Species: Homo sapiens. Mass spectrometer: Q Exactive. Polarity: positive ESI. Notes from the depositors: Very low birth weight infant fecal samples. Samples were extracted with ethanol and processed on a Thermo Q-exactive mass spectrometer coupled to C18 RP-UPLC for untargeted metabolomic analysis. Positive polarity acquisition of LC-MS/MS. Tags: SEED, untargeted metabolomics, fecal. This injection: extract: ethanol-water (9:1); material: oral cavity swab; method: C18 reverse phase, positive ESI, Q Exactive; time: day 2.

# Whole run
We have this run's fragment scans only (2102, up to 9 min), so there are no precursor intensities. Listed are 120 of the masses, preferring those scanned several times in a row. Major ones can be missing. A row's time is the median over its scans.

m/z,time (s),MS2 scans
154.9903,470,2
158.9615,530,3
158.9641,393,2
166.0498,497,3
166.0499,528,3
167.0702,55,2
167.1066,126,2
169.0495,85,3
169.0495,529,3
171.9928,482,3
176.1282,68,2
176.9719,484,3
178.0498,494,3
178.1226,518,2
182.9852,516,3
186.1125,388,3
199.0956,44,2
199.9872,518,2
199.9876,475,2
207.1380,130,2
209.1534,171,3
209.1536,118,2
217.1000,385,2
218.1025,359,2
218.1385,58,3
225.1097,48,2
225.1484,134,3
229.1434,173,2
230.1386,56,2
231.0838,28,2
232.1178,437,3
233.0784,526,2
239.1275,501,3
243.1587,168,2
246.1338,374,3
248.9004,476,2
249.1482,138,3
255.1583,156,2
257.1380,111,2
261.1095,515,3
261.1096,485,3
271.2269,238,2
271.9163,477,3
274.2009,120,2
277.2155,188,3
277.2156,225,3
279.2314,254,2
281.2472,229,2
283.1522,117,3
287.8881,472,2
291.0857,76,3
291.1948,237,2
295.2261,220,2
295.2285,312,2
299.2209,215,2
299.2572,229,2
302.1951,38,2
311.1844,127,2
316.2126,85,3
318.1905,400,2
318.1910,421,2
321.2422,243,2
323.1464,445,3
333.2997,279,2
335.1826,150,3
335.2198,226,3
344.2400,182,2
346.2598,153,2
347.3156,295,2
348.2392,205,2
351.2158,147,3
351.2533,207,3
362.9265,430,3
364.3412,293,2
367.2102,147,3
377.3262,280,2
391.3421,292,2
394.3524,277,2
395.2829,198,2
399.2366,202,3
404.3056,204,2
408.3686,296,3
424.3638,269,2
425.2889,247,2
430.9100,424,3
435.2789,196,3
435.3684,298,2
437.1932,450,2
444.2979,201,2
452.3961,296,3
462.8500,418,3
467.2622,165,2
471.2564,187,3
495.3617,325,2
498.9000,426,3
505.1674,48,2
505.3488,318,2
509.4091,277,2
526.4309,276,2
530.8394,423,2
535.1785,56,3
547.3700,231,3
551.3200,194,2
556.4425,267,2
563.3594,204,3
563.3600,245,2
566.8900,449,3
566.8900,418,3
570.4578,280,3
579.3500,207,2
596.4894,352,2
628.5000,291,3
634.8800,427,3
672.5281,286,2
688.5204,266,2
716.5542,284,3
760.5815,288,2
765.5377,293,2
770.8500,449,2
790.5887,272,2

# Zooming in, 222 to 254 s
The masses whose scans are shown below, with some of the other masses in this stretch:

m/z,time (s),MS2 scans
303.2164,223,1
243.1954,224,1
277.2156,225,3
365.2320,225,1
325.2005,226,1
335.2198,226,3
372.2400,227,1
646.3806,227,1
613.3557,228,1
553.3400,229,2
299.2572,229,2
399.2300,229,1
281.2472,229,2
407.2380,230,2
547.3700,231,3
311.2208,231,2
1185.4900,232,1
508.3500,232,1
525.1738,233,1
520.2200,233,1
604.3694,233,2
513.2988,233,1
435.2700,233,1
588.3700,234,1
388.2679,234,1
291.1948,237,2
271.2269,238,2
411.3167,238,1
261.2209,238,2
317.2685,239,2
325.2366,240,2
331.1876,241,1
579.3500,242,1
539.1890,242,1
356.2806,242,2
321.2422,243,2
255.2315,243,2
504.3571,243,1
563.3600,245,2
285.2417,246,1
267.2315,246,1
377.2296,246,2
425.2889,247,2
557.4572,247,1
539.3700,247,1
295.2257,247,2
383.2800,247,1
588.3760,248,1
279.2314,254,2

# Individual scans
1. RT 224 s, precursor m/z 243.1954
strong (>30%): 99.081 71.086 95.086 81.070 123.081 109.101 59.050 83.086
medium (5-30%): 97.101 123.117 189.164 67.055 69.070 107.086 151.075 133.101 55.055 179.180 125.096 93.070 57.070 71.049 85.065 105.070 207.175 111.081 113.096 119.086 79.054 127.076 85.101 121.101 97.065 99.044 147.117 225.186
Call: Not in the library, but it fragments like 16-hydroxypalmitic acid (O=C(O)CCCCCCCCCCCCCCCO) offset by -30.0470 = -C2H6. So [M+H]+ of C14H26O3. The link is tentative.
Peak formulas, by exact mass:
m/z 225.186 C14H25O2+ loss of H2O
m/z 207.175 C14H23O+ loss of 2 H2O
m/z 189.164 C14H21+ loss of 3 H2O
m/z 147.117 C11H15+
m/z 127.076 C7H11O2+
m/z 123.117 C9H15+
m/z 119.086 C9H11+
m/z 111.081 C7H11O+
m/z 109.101 C8H13+
m/z 107.086 C8H11+
m/z 105.070 C8H9+
m/z 99.081 C6H11O+
m/z 99.044 C5H7O2+
m/z 97.101 C7H13+
m/z 97.065 C6H9O+
m/z 95.086 C7H11+
m/z 93.070 C7H9+
m/z 85.101 C6H13+
m/z 85.065 C5H9O+
m/z 83.086 C6H11+
m/z 81.070 C6H9+
m/z 79.054 C6H7+
m/z 71.086 C5H11+
m/z 69.070 C5H9+
m/z 67.055 C5H7+
m/z 57.070 C4H9+
m/z 55.055 C4H7+

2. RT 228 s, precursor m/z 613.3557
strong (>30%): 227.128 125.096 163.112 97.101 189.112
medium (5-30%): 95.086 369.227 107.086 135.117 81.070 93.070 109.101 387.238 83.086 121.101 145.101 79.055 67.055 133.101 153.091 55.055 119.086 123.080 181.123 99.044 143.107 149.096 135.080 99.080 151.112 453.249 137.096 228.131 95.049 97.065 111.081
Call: Likely formula C32H52O11 ([M+H]+, ion C32H53O11+).
Peak formulas, by exact mass:
m/z 453.249 C24H37O8+
m/z 387.238 C20H35O7+
m/z 369.227 C20H33O6+
m/z 227.128 C12H19O4+
m/z 189.112 C9H17O4+
m/z 181.123 C11H17O2+
m/z 163.112 C11H15O+
m/z 153.091 C9H13O2+
m/z 151.112 C10H15O+
m/z 149.096 C10H13O+
m/z 145.101 C11H13+
m/z 143.107 C8H15O2+
m/z 137.096 C9H13O+
m/z 135.117 C10H15+
m/z 119.086 C9H11+
m/z 111.081 C7H11O+
m/z 109.101 C8H13+
m/z 107.086 C8H11+
m/z 99.080 C6H11O+
m/z 99.044 C5H7O2+
m/z 97.101 C7H13+
m/z 97.065 C6H9O+
m/z 95.086 C7H11+
m/z 95.049 C6H7O+
m/z 93.070 C7H9+
m/z 83.086 C6H11+
m/z 81.070 C6H9+
m/z 79.055 C6H7+
m/z 67.055 C5H7+
m/z 55.055 C4H7+

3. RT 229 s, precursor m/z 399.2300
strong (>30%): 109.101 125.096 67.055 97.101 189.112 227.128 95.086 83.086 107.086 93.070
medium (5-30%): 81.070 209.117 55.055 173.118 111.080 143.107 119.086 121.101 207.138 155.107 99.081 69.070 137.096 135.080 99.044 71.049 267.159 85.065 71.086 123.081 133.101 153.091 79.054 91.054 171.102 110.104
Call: Fragments with one fitting formula: 119.086 C9H11+, 109.101 C8H13+, 107.086 C8H11+, 97.101 C7H13+, 95.086 C7H11+, 93.070 C7H9+, 91.054 C7H7+, 83.086 C6H11+, 81.070 C6H9+, 79.054 C6H7+, 71.086 C5H11+, 71.049 C4H7O+, 69.070 C5H9+, 67.055 C5H7+, 55.055 C4H7+. Candidate ion formulas, none certain: C20H35N2O4S+ 0.14.

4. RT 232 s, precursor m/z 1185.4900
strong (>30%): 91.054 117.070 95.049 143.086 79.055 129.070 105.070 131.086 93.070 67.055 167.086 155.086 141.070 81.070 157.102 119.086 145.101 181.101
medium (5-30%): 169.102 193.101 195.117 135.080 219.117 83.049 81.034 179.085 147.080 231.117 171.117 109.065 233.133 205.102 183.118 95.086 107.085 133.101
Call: Fragments with one fitting formula: 171.117 C13H15+, 169.102 C13H13+, 157.102 C12H13+, 155.086 C12H11+, 145.101 C11H13+, 143.086 C11H11+, 141.070 C11H9+, 131.086 C10H11+, 129.070 C10H9+, 119.086 C9H11+, 117.070 C9H9+, 107.085 C8H11+, 105.070 C8H9+, 95.086 C7H11+, 93.070 C7H9+, 91.054 C7H7+, 81.070 C6H9+, 79.055 C6H7+, 67.055 C5H7+. Often a marker: 91.054 (benzyl or tropylium); isomers are possible.

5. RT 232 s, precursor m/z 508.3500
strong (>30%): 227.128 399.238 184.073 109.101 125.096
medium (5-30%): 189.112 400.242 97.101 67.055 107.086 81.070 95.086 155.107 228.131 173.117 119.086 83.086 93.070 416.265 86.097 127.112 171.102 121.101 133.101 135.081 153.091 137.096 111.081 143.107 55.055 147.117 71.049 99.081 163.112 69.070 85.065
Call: Fragments with one fitting formula: 147.117 C11H15+, 119.086 C9H11+, 109.101 C8H13+, 107.086 C8H11+, 97.101 C7H13+, 95.086 C7H11+, 93.070 C7H9+, 86.097 C5H12N+, 83.086 C6H11+, 81.070 C6H9+, 69.070 C5H9+, 67.055 C5H7+, 55.055 C4H7+.

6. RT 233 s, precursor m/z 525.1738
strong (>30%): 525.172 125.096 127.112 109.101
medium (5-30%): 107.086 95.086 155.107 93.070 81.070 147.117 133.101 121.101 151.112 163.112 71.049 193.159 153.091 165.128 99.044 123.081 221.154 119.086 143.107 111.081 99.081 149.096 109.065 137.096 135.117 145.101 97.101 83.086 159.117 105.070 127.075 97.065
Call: Likely formula C26H30O10 ([M+Na]+, ion C26H30NaO10+). This ion alone may not settle the call.
Peak formulas, by exact mass:
m/z 525.172 precursor
m/z 221.154 C14H21O2+
m/z 193.159 C13H21O+
m/z 165.128 C11H17O+
m/z 163.112 C11H15O+
m/z 159.117 C12H15+
m/z 155.107 C9H15O2+
m/z 153.091 C9H13O2+
m/z 151.112 C10H15O+
m/z 149.096 C10H13O+
m/z 147.117 C11H15+
m/z 145.101 C11H13+
m/z 143.107 C8H15O2+
m/z 137.096 C9H13O+
m/z 135.117 C10H15+
m/z 127.112 C8H15O+
m/z 127.075 C7H11O2+
m/z 119.086 C9H11+
m/z 111.081 C7H11O+
m/z 109.101 C8H13+
m/z 109.065 C7H9O+
m/z 107.086 C8H11+
m/z 105.070 C8H9+
m/z 99.081 C6H11O+
m/z 99.044 C5H7O2+
m/z 97.101 C7H13+
m/z 97.065 C6H9O+
m/z 95.086 C7H11+
m/z 93.070 C7H9+
m/z 83.086 C6H11+
m/z 81.070 C6H9+
m/z 71.049 C4H7O+

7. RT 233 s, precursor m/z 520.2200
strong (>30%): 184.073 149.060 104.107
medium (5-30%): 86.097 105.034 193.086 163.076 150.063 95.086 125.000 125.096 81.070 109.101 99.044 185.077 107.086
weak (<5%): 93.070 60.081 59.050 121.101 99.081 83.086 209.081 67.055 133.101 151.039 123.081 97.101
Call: Appears at about the same time as scan 6, and together they fit one molecule, C26H30O10, as [M+Na]+ there and [M+NH4]+ here. From this scan alone: Fragments with one fitting formula: 109.101 C8H13+, 107.086 C8H11+, 104.107 C5H14NO+, 95.086 C7H11+, 86.097 C5H12N+, 81.070 C6H9+. Often a marker: 104.107 (choline); isomers are possible.

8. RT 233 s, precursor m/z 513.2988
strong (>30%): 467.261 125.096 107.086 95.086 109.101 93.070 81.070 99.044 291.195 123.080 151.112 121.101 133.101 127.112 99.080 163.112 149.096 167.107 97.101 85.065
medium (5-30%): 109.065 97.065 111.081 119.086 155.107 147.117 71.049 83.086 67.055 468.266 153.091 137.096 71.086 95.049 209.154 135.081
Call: Fragments with one fitting formula: 147.117 C11H15+, 119.086 C9H11+, 109.101 C8H13+, 107.086 C8H11+, 97.101 C7H13+, 95.086 C7H11+, 93.070 C7H9+, 83.086 C6H11+, 81.070 C6H9+, 71.086 C5H11+, 67.055 C5H7+. Candidate ion formulas, none certain: C34H41O4+ 0.34.

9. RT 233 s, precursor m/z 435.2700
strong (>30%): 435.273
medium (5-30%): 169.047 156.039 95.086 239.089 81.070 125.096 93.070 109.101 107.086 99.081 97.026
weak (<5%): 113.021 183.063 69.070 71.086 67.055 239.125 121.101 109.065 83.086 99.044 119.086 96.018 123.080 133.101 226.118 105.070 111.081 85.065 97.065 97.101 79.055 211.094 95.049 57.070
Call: Best ion formula, uncertain: C23H40NaO6+. This ion alone may not settle the call.
Peak formulas, by exact mass:
m/z 435.273 precursor
m/z 239.125 C11H20NaO4+
m/z 239.089 C10H16NaO5+
m/z 211.094 C9H16NaO4+
m/z 183.063 C7H12NaO4+
m/z 169.047 C6H10NaO4+
m/z 119.086 C9H11+
m/z 113.021 C3H6NaO3+
m/z 111.081 C7H11O+
m/z 109.101 C8H13+
m/z 109.065 C7H9O+
m/z 107.086 C8H11+
m/z 105.070 C8H9+
m/z 99.081 C6H11O+
m/z 99.044 C5H7O2+
m/z 97.101 C7H13+
m/z 97.065 C6H9O+
m/z 97.026 C3H6NaO2+
m/z 95.086 C7H11+
m/z 95.049 C6H7O+
m/z 93.070 C7H9+
m/z 85.065 C5H9O+
m/z 83.086 C6H11+
m/z 81.070 C6H9+
m/z 79.055 C6H7+
m/z 71.086 C5H11+
m/z 69.070 C5H9+
m/z 67.055 C5H7+
m/z 57.070 C4H9+

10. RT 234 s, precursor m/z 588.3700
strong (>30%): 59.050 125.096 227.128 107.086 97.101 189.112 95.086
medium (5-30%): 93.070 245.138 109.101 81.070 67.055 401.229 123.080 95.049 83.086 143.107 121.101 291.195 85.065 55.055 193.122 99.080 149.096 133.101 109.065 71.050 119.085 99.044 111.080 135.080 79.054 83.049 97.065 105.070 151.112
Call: Likely formula C30H50O10 ([M+NH4]+, ion C30H54NO10+).
Peak formulas, by exact mass:
m/z 291.195 C18H27O3+
m/z 245.138 C12H21O5+
m/z 227.128 C12H19O4+
m/z 193.122 C12H17O2+
m/z 189.112 C9H17O4+
m/z 151.112 C10H15O+
m/z 149.096 C10H13O+
m/z 143.107 C8H15O2+
m/z 119.085 C9H11+
m/z 111.080 C7H11O+
m/z 109.101 C8H13+
m/z 109.065 C7H9O+
m/z 107.086 C8H11+
m/z 105.070 C8H9+
m/z 99.080 C6H11O+
m/z 99.044 C5H7O2+
m/z 97.101 C7H13+
m/z 97.065 C6H9O+
m/z 95.086 C7H11+
m/z 95.049 C6H7O+
m/z 93.070 C7H9+
m/z 85.065 C5H9O+
m/z 83.086 C6H11+
m/z 83.049 C5H7O+
m/z 81.070 C6H9+
m/z 79.054 C6H7+
m/z 71.050 C4H7O+
m/z 67.055 C5H7+
m/z 59.050 C3H7O+
m/z 55.055 C4H7+

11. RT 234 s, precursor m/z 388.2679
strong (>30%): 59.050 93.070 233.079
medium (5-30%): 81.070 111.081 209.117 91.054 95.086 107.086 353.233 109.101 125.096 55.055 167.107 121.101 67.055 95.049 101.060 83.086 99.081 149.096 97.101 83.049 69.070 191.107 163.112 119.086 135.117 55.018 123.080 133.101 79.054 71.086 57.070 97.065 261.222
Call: Likely formula C20H34O6 ([M+NH4]+, ion C20H38NO6+).
Chance of each structure for C20H34O6 [M+NH4]+:
0.11 C=C1CC(C)C(O)C(C)C(O)C(C)C(=O)OC(C)C(C)C(O)C(C)C1=O
0.07 CCC1OC(=O)C(C)C(=O)C(C)C(O)C(C)CCC(=O)C(C)C(O)C1C
0.82 none of these
Peak formulas, by exact mass:
m/z 353.233 C20H33O5+ loss of H2O + NH3
m/z 261.222 C18H29O+
m/z 209.117 C12H17O3+
m/z 191.107 C12H15O2+
m/z 167.107 C10H15O2+
m/z 163.112 C11H15O+
m/z 149.096 C10H13O+
m/z 135.117 C10H15+
m/z 119.086 C9H11+
m/z 111.081 C7H11O+
m/z 109.101 C8H13+
m/z 107.086 C8H11+
m/z 101.060 C5H9O2+
m/z 99.081 C6H11O+
m/z 97.101 C7H13+
m/z 97.065 C6H9O+
m/z 95.086 C7H11+
m/z 95.049 C6H7O+
m/z 93.070 C7H9+
m/z 91.054 C7H7+
m/z 83.086 C6H11+
m/z 83.049 C5H7O+
m/z 81.070 C6H9+
m/z 79.054 C6H7+
m/z 71.086 C5H11+
m/z 69.070 C5H9+
m/z 67.055 C5H7+
m/z 59.050 C3H7O+
m/z 57.070 C4H9+
m/z 55.055 C4H7+
m/z 55.018 C3H3O+

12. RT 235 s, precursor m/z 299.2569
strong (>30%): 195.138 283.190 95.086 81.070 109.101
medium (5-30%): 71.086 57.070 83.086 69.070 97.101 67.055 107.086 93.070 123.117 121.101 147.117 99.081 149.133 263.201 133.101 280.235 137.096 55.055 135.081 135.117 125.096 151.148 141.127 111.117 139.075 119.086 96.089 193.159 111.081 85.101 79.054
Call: Likely formula C18H34O3 ([M+H]+, ion C18H35O3+).
Peak formulas, by exact mass:
m/z 151.148 C11H19+
m/z 149.133 C11H17+
m/z 147.117 C11H15+
m/z 141.127 C9H17O+
m/z 139.075 C8H11O2+
m/z 137.096 C9H13O+
m/z 135.117 C10H15+
m/z 123.117 C9H15+
m/z 119.086 C9H11+
m/z 111.117 C8H15+
m/z 111.081 C7H11O+
m/z 109.101 C8H13+
m/z 107.086 C8H11+
m/z 99.081 C6H11O+
m/z 97.101 C7H13+
m/z 95.086 C7H11+
m/z 93.070 C7H9+
m/z 85.101 C6H13+
m/z 83.086 C6H11+
m/z 81.070 C6H9+
m/z 79.054 C6H7+
m/z 71.086 C5H11+
m/z 69.070 C5H9+
m/z 67.055 C5H7+
m/z 57.070 C4H9+
m/z 55.055 C4H7+

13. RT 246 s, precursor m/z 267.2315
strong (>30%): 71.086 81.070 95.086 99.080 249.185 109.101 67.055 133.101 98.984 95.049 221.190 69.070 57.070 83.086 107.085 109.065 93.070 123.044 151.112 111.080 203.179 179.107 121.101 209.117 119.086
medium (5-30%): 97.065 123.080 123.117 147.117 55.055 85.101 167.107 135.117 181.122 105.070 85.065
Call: Ion formula C17H31O2+; adduct and structure open.
Peak formulas, by exact mass:
m/z 221.190 C15H25O+ loss of C2H6O
m/z 203.179 C15H23+
m/z 181.122 C11H17O2+ loss of C6H14
m/z 167.107 C10H15O2+
m/z 151.112 C10H15O+
m/z 135.117 C10H15+
m/z 123.117 C9H15+
m/z 119.086 C9H11+
m/z 111.080 C7H11O+
m/z 109.101 C8H13+
m/z 109.065 C7H9O+
m/z 107.085 C8H11+
m/z 105.070 C8H9+
m/z 99.080 C6H11O+
m/z 97.065 C6H9O+
m/z 95.086 C7H11+
m/z 95.049 C6H7O+
m/z 93.070 C7H9+
m/z 85.101 C6H13+
m/z 85.065 C5H9O+
m/z 83.086 C6H11+
m/z 81.070 C6H9+
m/z 71.086 C5H11+
m/z 69.070 C5H9+
m/z 67.055 C5H7+
m/z 57.070 C4H9+
m/z 55.055 C4H7+

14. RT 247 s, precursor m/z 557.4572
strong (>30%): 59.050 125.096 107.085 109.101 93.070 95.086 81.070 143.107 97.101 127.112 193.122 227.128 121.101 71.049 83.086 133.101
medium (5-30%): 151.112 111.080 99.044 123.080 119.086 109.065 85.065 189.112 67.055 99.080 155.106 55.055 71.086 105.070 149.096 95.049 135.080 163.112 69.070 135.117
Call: Ion formula C36H61O4+; adduct and structure open. This scan alone may not settle the call.
Peak formulas, by exact mass:
m/z 227.128 C12H19O4+
m/z 193.122 C12H17O2+
m/z 189.112 C9H17O4+
m/z 163.112 C11H15O+
m/z 155.106 C9H15O2+
m/z 151.112 C10H15O+
m/z 149.096 C10H13O+
m/z 143.107 C8H15O2+
m/z 135.117 C10H15+
m/z 127.112 C8H15O+
m/z 119.086 C9H11+
m/z 111.080 C7H11O+
m/z 109.101 C8H13+
m/z 109.065 C7H9O+
m/z 107.085 C8H11+
m/z 105.070 C8H9+
m/z 99.080 C6H11O+
m/z 99.044 C5H7O2+
m/z 97.101 C7H13+
m/z 95.086 C7H11+
m/z 95.049 C6H7O+
m/z 93.070 C7H9+
m/z 85.065 C5H9O+
m/z 83.086 C6H11+
m/z 81.070 C6H9+
m/z 71.086 C5H11+
m/z 71.049 C4H7O+
m/z 69.070 C5H9+
m/z 67.055 C5H7+
m/z 59.050 C3H7O+
m/z 55.055 C4H7+

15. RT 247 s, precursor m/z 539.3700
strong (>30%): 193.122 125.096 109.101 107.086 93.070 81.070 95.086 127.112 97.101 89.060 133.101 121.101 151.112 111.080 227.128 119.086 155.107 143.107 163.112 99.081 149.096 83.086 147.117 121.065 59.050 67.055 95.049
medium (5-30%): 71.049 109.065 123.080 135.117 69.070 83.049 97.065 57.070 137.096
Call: Fragments with one fitting formula: 147.117 C11H15+, 135.117 C10H15+, 119.086 C9H11+, 109.101 C8H13+, 107.086 C8H11+, 97.101 C7H13+, 95.086 C7H11+, 93.070 C7H9+, 89.060 C4H9O2+, 83.086 C6H11+, 81.070 C6H9+, 69.070 C5H9+, 67.055 C5H7+, 59.050 C3H7O+, 57.070 C4H9+. Often a marker: 89.060 (polyethylene glycol unit); isomers are possible. Candidate ion formulas, none certain: C27H56O8P+ 0.19; C34H51O5+ 0.11.

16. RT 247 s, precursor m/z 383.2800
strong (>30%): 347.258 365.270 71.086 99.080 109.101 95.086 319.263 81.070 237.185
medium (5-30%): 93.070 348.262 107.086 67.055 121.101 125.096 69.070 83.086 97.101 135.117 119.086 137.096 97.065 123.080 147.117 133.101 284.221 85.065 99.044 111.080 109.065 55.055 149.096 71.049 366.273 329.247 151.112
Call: Best ion formula, uncertain: C22H39O5+.
Peak formulas, by exact mass:
m/z 365.270 C22H37O4+ loss of H2O
m/z 347.258 C22H35O3+ loss of 2 H2O
m/z 329.247 C22H33O2+ loss of 3 H2O
m/z 319.263 C21H35O2+ loss of CH2O2 + H2O
m/z 237.185 C15H25O2+
m/z 151.112 C10H15O+
m/z 149.096 C10H13O+
m/z 147.117 C11H15+
m/z 137.096 C9H13O+
m/z 135.117 C10H15+
m/z 119.086 C9H11+
m/z 111.080 C7H11O+
m/z 109.101 C8H13+
m/z 109.065 C7H9O+
m/z 107.086 C8H11+
m/z 99.080 C6H11O+
m/z 99.044 C5H7O2+
m/z 97.101 C7H13+
m/z 97.065 C6H9O+
m/z 95.086 C7H11+
m/z 93.070 C7H9+
m/z 85.065 C5H9O+
m/z 83.086 C6H11+
m/z 81.070 C6H9+
m/z 71.086 C5H11+
m/z 71.049 C4H7O+
m/z 69.070 C5H9+
m/z 67.055 C5H7+
m/z 55.055 C4H7+

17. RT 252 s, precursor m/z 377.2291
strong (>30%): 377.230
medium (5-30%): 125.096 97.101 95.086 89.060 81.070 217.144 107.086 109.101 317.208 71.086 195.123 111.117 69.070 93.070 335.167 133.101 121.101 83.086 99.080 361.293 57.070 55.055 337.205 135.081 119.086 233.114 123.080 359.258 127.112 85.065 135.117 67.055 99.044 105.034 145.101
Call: Best ion formula, uncertain: C20H34NaO5+.
Peak formulas, by exact mass:
m/z 377.230 precursor
m/z 317.208 C18H30NaO3+ loss of C2H4O2
m/z 233.114 C12H18NaO3+
m/z 217.144 C11H21O4+
m/z 195.123 C8H19O5+
m/z 145.101 C11H13+
m/z 135.117 C10H15+
m/z 127.112 C8H15O+
m/z 119.086 C9H11+
m/z 111.117 C8H15+
m/z 109.101 C8H13+
m/z 107.086 C8H11+
m/z 105.034 C7H5O+
m/z 99.080 C6H11O+
m/z 99.044 C5H7O2+
m/z 97.101 C7H13+
m/z 95.086 C7H11+
m/z 93.070 C7H9+
m/z 85.065 C5H9O+
m/z 83.086 C6H11+
m/z 81.070 C6H9+
m/z 71.086 C5H11+
m/z 69.070 C5H9+
m/z 67.055 C5H7+
m/z 57.070 C4H9+
m/z 55.055 C4H7+

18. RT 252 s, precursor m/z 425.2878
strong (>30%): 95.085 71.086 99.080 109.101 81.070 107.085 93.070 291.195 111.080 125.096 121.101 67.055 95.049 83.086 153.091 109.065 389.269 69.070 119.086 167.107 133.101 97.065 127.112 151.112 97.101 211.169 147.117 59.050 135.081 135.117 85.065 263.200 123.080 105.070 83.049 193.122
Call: Likely formula C24H40O6 ([M+H]+, ion C24H41O6+).
Peak formulas, by exact mass:
m/z 389.269 C24H37O4+ loss of 2 H2O
m/z 291.195 C18H27O3+
m/z 263.200 C17H27O2+
m/z 211.169 C13H23O2+
m/z 193.122 C12H17O2+
m/z 167.107 C10H15O2+
m/z 153.091 C9H13O2+
m/z 151.112 C10H15O+
m/z 147.117 C11H15+
m/z 135.117 C10H15+
m/z 127.112 C8H15O+
m/z 119.086 C9H11+
m/z 111.080 C7H11O+
m/z 109.101 C8H13+
m/z 109.065 C7H9O+
m/z 107.085 C8H11+
m/z 105.070 C8H9+
m/z 99.080 C6H11O+
m/z 97.101 C7H13+
m/z 97.065 C6H9O+
m/z 95.085 C7H11+
m/z 95.049 C6H7O+
m/z 93.070 C7H9+
m/z 85.065 C5H9O+
m/z 83.086 C6H11+
m/z 83.049 C5H7O+
m/z 81.070 C6H9+
m/z 71.086 C5H11+
m/z 69.070 C5H9+
m/z 67.055 C5H7+
m/z 59.050 C3H7O+

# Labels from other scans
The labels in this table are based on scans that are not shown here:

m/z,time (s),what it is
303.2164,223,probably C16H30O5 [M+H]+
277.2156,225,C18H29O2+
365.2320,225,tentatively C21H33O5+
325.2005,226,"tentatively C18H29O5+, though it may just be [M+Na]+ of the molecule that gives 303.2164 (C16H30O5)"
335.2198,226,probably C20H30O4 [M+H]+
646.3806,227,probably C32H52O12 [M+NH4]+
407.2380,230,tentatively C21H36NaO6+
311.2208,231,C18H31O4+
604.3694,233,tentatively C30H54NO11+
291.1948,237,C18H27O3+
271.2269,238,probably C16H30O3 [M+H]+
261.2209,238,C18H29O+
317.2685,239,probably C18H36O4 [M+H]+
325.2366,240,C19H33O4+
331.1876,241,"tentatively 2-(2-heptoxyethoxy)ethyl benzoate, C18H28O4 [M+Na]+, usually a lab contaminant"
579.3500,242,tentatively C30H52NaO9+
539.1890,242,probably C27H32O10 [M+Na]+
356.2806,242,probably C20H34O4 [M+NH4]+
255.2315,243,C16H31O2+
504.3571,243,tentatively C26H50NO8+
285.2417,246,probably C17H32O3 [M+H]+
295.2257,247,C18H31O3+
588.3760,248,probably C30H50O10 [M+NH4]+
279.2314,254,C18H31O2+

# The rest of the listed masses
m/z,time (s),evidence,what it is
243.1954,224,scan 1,probably C14H26O3 [M+H]+
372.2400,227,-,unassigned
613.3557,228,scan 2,probably C32H52O11 [M+H]+
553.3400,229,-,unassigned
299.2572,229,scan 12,probably C18H34O3 [M+H]+
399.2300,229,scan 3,unassigned
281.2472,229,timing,probably [M+H-H2O]+ of the molecule that gives 299.2572 (C18H34O3)
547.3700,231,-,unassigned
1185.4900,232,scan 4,unassigned
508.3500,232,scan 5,unassigned
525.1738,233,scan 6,probably C26H30O10 [M+Na]+
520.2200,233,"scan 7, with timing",probably [M+NH4]+ of the molecule that gives 525.1738 (C26H30O10)
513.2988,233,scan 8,unassigned
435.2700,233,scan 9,tentatively C23H40NaO6+
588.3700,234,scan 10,probably C30H50O10 [M+NH4]+
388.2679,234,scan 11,probably C20H34O6 [M+NH4]+
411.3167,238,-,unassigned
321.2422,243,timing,probably [M+H-H2O]+ of the molecule that gives 356.2806 (C20H34O4)
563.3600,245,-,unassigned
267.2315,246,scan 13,C17H31O2+
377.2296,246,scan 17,tentatively C20H34NaO5+
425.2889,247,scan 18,probably C24H40O6 [M+H]+
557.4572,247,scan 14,probably C36H61O4+
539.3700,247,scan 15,unassigned
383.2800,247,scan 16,tentatively C22H39O5+

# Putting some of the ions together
- At 229 s, 2 masses probably come from one molecule, C18H34O3: 299.2572 [M+H]+ and 281.2472 [M+H-H2O]+.
- At 233 s, 2 masses probably come from one molecule, C26H30O10: 525.1738 [M+Na]+ and 520.2200 [M+NH4]+.
- At 242 s, 2 masses probably come from one molecule, C20H34O4: 356.2806 [M+NH4]+ and 321.2422 [M+H-H2O]+.